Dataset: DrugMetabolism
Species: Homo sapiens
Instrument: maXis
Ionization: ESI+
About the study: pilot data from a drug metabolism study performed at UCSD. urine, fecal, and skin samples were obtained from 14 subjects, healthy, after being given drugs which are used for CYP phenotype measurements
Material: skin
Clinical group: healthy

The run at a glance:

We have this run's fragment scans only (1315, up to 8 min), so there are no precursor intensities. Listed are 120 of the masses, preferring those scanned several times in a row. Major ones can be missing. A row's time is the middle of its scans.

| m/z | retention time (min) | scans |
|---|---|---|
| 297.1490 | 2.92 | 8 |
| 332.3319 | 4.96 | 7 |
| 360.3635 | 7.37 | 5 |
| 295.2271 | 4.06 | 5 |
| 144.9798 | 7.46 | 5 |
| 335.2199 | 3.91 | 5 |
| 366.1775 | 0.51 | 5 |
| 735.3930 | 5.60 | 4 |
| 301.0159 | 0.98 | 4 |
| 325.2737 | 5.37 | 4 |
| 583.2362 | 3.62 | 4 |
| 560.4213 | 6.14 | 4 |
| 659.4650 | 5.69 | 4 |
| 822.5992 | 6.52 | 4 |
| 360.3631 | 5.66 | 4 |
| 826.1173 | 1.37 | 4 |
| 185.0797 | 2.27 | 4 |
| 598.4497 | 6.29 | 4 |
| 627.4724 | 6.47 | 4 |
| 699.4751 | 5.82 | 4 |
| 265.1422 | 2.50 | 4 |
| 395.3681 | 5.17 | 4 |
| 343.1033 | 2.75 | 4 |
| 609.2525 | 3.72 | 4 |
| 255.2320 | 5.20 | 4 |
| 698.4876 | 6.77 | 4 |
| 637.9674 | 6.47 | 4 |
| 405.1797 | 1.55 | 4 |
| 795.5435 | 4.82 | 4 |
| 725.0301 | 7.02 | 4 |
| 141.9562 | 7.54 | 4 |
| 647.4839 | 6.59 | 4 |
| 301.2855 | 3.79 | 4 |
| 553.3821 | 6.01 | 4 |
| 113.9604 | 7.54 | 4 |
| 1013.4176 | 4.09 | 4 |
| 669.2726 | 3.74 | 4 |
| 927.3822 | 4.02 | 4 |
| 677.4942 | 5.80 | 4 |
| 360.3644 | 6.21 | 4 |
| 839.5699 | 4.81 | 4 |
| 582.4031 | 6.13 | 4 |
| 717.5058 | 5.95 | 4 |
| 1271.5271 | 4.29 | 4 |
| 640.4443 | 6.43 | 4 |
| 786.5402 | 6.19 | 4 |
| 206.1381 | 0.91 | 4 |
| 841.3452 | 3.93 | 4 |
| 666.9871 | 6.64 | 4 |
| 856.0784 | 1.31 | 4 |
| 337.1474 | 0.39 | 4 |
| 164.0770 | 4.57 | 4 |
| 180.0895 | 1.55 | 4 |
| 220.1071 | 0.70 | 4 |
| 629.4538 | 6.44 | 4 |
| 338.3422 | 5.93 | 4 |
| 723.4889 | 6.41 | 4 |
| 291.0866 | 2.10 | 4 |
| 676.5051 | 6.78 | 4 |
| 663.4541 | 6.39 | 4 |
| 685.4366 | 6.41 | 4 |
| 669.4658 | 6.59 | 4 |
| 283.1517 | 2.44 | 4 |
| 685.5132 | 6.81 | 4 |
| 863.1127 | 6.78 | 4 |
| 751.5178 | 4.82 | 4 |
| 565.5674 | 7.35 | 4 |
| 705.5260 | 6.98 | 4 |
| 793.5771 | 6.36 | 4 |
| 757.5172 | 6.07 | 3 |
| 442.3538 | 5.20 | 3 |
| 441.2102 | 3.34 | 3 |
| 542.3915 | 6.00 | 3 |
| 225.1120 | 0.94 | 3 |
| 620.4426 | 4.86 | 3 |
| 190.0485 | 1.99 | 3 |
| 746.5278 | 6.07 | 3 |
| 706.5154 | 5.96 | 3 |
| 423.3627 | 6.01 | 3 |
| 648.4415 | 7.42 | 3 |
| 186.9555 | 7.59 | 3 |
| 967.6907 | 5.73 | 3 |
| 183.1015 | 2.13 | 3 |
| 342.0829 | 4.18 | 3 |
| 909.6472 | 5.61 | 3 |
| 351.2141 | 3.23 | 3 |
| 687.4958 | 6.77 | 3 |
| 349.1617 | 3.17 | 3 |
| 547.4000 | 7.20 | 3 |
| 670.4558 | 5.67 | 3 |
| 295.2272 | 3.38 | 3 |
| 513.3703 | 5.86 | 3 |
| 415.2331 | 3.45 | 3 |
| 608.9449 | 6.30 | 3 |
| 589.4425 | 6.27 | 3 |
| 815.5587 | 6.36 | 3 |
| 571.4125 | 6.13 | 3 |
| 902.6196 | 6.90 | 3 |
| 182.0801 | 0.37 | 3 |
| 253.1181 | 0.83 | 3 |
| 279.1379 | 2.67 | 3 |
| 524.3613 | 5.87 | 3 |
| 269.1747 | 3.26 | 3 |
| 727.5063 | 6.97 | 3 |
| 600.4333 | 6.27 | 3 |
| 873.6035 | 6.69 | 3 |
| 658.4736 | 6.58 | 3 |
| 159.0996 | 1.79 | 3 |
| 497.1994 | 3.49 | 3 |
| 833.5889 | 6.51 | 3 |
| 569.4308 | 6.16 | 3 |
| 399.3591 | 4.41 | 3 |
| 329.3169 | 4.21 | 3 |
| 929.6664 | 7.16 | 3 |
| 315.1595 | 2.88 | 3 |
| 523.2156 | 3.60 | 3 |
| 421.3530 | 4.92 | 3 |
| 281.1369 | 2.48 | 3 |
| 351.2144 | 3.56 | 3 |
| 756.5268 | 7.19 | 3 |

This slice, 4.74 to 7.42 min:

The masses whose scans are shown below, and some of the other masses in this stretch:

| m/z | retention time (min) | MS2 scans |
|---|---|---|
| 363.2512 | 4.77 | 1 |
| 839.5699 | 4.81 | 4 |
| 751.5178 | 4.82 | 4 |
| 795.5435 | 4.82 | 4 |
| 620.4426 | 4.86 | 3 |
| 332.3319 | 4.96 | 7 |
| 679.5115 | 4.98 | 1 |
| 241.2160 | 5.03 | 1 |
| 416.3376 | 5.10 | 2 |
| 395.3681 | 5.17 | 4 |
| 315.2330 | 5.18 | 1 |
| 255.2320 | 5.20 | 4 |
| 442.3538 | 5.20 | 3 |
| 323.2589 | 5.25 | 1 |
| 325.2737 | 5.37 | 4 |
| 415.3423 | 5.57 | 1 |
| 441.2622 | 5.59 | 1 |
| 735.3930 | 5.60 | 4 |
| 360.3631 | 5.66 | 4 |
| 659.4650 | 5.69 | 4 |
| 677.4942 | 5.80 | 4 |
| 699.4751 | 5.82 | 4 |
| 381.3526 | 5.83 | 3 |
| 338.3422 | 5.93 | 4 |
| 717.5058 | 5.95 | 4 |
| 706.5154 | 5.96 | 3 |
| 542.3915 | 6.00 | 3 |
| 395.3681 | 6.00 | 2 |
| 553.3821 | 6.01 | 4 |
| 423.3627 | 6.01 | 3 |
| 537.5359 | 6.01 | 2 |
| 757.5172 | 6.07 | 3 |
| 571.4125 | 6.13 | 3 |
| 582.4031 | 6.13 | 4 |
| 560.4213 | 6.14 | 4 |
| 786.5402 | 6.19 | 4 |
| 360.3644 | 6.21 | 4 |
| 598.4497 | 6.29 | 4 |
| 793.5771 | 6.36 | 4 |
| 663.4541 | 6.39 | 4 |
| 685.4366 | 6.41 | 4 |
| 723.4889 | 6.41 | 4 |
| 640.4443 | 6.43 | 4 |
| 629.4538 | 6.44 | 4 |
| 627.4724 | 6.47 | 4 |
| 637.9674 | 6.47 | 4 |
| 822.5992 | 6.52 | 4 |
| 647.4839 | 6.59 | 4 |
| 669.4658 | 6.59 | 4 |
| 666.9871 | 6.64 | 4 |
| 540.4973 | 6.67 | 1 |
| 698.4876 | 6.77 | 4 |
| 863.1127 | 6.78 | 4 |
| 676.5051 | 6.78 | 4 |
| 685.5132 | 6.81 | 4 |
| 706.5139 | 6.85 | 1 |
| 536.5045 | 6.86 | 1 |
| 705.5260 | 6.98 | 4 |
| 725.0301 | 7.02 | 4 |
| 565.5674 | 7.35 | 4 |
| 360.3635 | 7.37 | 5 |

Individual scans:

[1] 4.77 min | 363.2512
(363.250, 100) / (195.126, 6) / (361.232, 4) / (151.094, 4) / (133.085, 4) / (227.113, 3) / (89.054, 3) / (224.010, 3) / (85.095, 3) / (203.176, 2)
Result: Not annotated.

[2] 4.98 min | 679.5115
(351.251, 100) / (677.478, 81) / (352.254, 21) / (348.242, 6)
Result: The ion is C38H72NaO8+. This ion alone may not settle the call.

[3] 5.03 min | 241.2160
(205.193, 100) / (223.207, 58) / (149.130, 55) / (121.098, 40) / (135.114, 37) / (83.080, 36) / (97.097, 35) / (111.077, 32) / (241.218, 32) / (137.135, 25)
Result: The ion is C15H29O2+. Much of the strong signal is not assigned to this ion.

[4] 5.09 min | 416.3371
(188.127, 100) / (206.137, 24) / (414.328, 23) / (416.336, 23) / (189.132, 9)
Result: C23H46NO5+; most likely C23H45NO5 as [M+H]+. No structure assigned. Class: Fatty Acyls.
Possible structures for C23H45NO5 [M+H]+ (probability):
- CCCCCCCCCCCCCC(=O)OCCCNC(=O)C(O)C(C)(C)CO (in silico), p=0.20
- none of these, p=0.80
Peaks:
- 416.336: precursor
- 206.137: C9H20NO4+
- 188.127: C9H18NO3+

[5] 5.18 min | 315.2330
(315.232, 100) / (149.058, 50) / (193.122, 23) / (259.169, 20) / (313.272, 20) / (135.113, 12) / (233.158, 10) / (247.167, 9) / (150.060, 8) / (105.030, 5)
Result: The ion is C21H31O2+.
Possible structures for C21H30O2 [M+H]+ (probability):
- Cannabidiol, C=C(C)C1CCC(C)=CC1c1c(O)cc(CCCCC)cc1O, p=0.22
- Cannabichromene, CCCCCc1cc(O)c2c(c1)OC(C)(CCC=C(C)C)C=C2, p=0.09
- Isotetrahydrocannabinol, C=C(C)C1CCC2(C)CC1c1c(O)cc(CCCCC)cc1O2, p=0.08
- Abnormal cannabidiol, C=C(C)C1CCC(C)=CC1c1c(O)cc(O)cc1CCCCC, p=0.04
- none of these, p=0.57
Peaks:
- 315.232: precursor
- 259.169: C17H23O2+
- 247.167: C16H23O2+
- 193.122: C12H17O2+
- 149.058: C9H9O2+

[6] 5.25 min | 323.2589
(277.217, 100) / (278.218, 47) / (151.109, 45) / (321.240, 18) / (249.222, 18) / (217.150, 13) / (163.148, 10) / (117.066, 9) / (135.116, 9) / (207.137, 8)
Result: Ion formula probably C20H35O3+.
Peaks:
- 277.217: C18H29O2+
- 249.222: C17H29O+
- 207.137: C13H19O2+
- 163.148: C12H19+
- 151.109: C10H15O+
- 135.116: C10H15+

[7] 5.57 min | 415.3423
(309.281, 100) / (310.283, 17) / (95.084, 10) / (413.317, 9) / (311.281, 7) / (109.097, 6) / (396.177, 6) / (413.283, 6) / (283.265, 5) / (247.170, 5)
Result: Ion formula probably C24H47O5+.

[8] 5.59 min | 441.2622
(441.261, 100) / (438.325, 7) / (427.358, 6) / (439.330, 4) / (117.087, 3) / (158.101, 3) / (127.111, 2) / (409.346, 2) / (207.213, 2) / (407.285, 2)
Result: Ion formula probably C27H37O5+. This spectrum alone may not be enough to confirm it.

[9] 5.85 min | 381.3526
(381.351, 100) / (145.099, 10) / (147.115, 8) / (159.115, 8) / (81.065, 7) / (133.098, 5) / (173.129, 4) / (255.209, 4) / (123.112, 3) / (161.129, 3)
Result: The ion is C28H45+.

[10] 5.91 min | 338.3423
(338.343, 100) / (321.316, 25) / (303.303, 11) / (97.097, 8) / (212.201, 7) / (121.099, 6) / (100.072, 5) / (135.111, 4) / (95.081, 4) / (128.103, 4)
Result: Probably FA 22:1 amide, C22H43NO, as [M+H]+.
Peaks:
- 338.343: precursor
- 321.316: C22H41O+
- 303.303: C22H39+
- 212.201: C13H26NO+

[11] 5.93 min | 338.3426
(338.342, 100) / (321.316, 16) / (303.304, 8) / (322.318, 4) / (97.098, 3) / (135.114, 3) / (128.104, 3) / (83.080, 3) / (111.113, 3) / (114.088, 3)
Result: Tentatively the lipid FA 22:1 amide (C22H43NO, [M+H]+). This scan alone may not settle the call.
Peaks:
- 338.342: precursor
- 321.316: C22H41O+
- 303.304: C22H39+

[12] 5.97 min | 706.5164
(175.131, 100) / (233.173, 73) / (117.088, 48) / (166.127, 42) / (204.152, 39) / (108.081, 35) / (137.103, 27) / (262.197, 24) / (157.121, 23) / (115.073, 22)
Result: Ion formula probably C41H73NO6P+. This ion alone may not settle the call.

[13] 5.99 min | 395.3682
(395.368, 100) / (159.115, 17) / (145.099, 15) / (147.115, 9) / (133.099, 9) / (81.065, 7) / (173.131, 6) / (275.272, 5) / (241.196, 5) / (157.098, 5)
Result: Ion formula probably C29H47+.
Possible structures (probability):
- Ikshusterol, CCC(CCC(C)C1CCC2C3C(O)C=C4CC(O)CCC4(C)C3CCC12C)C(C)C as [M+H-2H2O]+, p=0.19
- Stigmast-4-ene-3,6-diol, CCC(CCC(C)C1CCC2C3CC(O)C4=CC(O)CCC4(C)C3CCC12C)C(C)C as [M+H-2H2O]+, p=0.04
- CCC(CCC(C)C1CCC2C3C=CC4=CC=CCC4(C)C3CCC12C)C(C)C as [M+H]+, p=0.04
- none of these, p=0.73
Peaks:
- 395.368: precursor
- 275.272: C20H35+
- 241.196: C18H25+
- 173.131: C13H17+
- 159.115: C12H15+
- 147.115: C11H15+
- 145.099: C11H13+
- 133.099: C10H13+

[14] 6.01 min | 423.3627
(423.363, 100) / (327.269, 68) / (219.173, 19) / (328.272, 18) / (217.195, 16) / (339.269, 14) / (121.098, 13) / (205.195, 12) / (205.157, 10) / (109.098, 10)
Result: C30H47O+; most likely C30H46O as [M+H]+. No structure assigned.
Peaks:
- 423.363: precursor
- 339.269: C24H35O+
- 327.269: C23H35O+
- 219.173: C15H23O+
- 217.195: C16H25+
- 205.195: C15H25+
- 205.157: C14H21O+

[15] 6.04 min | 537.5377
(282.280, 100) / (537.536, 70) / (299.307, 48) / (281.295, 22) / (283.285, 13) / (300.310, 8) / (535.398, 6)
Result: [M+H]+ of C34H68N2O2; a weak lead is N-[2-(hexadecanoylamino)ethyl]hexadecanamide, CCCCCCCCCCCCCCCC(=O)NCCNC(=O)CCCCCCCCCCCCCCC or something close to it.
Peaks:
- 537.536: precursor
- 299.307: C18H39N2O+
- 282.280: C18H36NO+
- 281.295: C18H37N2+

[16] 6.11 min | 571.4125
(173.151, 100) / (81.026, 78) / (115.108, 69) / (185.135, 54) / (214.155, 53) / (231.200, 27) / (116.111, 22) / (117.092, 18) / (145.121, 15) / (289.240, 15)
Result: Fragments with one fitting formula: 117.092 C6H13O2+.

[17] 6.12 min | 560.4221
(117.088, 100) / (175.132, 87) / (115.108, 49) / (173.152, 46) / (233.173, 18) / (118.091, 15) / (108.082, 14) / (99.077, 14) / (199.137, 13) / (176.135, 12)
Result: Fragments with one fitting formula: 108.082 C7H10N+.

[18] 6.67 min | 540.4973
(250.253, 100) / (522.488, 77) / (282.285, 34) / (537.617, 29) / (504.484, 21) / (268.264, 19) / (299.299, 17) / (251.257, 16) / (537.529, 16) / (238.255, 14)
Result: The ion is C33H66NO4+.
Peaks:
- 522.488: C33H64NO3+
- 268.264: C17H34NO+
- 250.253: C17H32N+

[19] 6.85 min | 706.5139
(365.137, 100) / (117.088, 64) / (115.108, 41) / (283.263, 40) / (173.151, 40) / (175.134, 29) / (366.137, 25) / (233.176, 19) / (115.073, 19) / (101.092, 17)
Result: Unassigned.

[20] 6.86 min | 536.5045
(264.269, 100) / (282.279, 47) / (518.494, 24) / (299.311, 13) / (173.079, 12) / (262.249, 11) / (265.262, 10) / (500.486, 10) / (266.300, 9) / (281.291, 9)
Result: [M+H]+ of Cer 18:1;O2/16:1, C34H65NO3 (rule-based lipid annotation). Double-bond positions are not determined.
Peaks:
- 518.494: C34H64NO2+
- 500.486: C34H62NO+
- 282.279: C18H36NO+
- 264.269: C18H34N+

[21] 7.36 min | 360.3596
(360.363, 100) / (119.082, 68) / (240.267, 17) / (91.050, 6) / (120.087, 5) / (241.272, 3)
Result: The ion is C25H46N+. This scan alone may not settle the call.

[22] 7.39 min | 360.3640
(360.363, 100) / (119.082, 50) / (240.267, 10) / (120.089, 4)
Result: Ion formula probably C25H46N+. This scan alone may not settle the call.

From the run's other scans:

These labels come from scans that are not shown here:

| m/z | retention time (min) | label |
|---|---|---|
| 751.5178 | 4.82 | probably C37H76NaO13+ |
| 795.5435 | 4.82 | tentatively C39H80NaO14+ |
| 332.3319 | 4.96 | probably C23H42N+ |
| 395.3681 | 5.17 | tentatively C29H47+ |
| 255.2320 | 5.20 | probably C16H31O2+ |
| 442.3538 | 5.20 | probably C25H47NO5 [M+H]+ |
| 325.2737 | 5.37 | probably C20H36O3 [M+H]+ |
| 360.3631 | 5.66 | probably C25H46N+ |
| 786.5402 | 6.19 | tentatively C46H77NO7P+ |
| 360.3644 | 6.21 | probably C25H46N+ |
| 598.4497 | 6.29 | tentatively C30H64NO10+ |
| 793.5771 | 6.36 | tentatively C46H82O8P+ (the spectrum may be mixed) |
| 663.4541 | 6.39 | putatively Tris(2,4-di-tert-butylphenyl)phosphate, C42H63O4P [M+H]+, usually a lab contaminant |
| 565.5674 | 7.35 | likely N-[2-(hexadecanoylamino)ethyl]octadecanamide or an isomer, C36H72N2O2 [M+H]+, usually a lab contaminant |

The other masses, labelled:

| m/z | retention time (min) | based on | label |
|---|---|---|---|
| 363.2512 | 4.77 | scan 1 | unassigned |
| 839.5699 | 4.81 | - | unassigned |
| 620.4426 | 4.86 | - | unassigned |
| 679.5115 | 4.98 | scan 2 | probably C38H72NaO8+ |
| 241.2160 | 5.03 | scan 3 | probably C15H29O2+ (the spectrum may be mixed) |
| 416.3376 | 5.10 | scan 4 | probably C23H45NO5 [M+H]+ |
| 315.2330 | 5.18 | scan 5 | C21H31O2+ |
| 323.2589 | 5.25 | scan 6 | tentatively C20H35O3+ |
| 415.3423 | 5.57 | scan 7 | tentatively C24H47O5+ |
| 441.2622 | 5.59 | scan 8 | tentatively C27H37O5+ |
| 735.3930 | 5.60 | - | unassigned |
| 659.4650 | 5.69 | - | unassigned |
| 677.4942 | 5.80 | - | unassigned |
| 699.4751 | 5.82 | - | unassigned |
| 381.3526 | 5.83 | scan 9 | probably C28H45+ |
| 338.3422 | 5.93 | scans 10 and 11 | likely FA 22:1 amide, C22H43NO [M+H]+, usually a lab contaminant |
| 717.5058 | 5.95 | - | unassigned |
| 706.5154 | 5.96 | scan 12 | tentatively C41H73NO6P+ |
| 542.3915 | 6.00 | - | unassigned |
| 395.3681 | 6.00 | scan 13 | tentatively C29H47+ |
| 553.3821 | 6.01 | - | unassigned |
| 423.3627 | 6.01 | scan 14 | probably C30H46O [M+H]+ |
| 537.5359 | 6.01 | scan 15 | tentatively N-[2-(hexadecanoylamino)ethyl]hexadecanamide or an isomer, C34H68N2O2 [M+H]+, usually a lab contaminant |
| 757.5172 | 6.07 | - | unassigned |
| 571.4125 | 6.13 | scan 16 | unassigned |
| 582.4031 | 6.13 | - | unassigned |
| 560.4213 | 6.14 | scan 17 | unassigned |
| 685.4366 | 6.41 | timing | probably [M+Na]+ of the molecule that gives 663.4541 (putatively Tris(2,4-di-tert-butylphenyl)phosphate), usually a lab contaminant |
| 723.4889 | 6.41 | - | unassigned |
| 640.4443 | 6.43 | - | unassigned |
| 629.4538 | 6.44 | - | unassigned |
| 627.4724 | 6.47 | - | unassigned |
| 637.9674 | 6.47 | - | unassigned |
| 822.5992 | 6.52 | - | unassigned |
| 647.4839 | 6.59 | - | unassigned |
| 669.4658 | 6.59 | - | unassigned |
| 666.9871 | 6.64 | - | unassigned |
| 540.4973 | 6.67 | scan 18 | C33H66NO4+ |
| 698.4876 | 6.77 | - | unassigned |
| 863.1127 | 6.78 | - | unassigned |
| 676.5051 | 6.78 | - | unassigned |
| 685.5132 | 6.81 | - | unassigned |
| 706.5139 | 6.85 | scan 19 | unassigned |
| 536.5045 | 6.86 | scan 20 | Cer 18:1;O2/16:1, C34H65NO3 [M+H]+ |
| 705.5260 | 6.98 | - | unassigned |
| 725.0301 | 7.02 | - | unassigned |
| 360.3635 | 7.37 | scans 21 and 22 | probably C25H46N+ |

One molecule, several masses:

- At 6.39 min, 2 masses probably come from one molecule, putatively Tris(2,4-di-tert-butylphenyl)phosphate (C42H63O4P), usually a lab contaminant: 663.4541 [M+H]+ and 685.4366 [M+Na]+.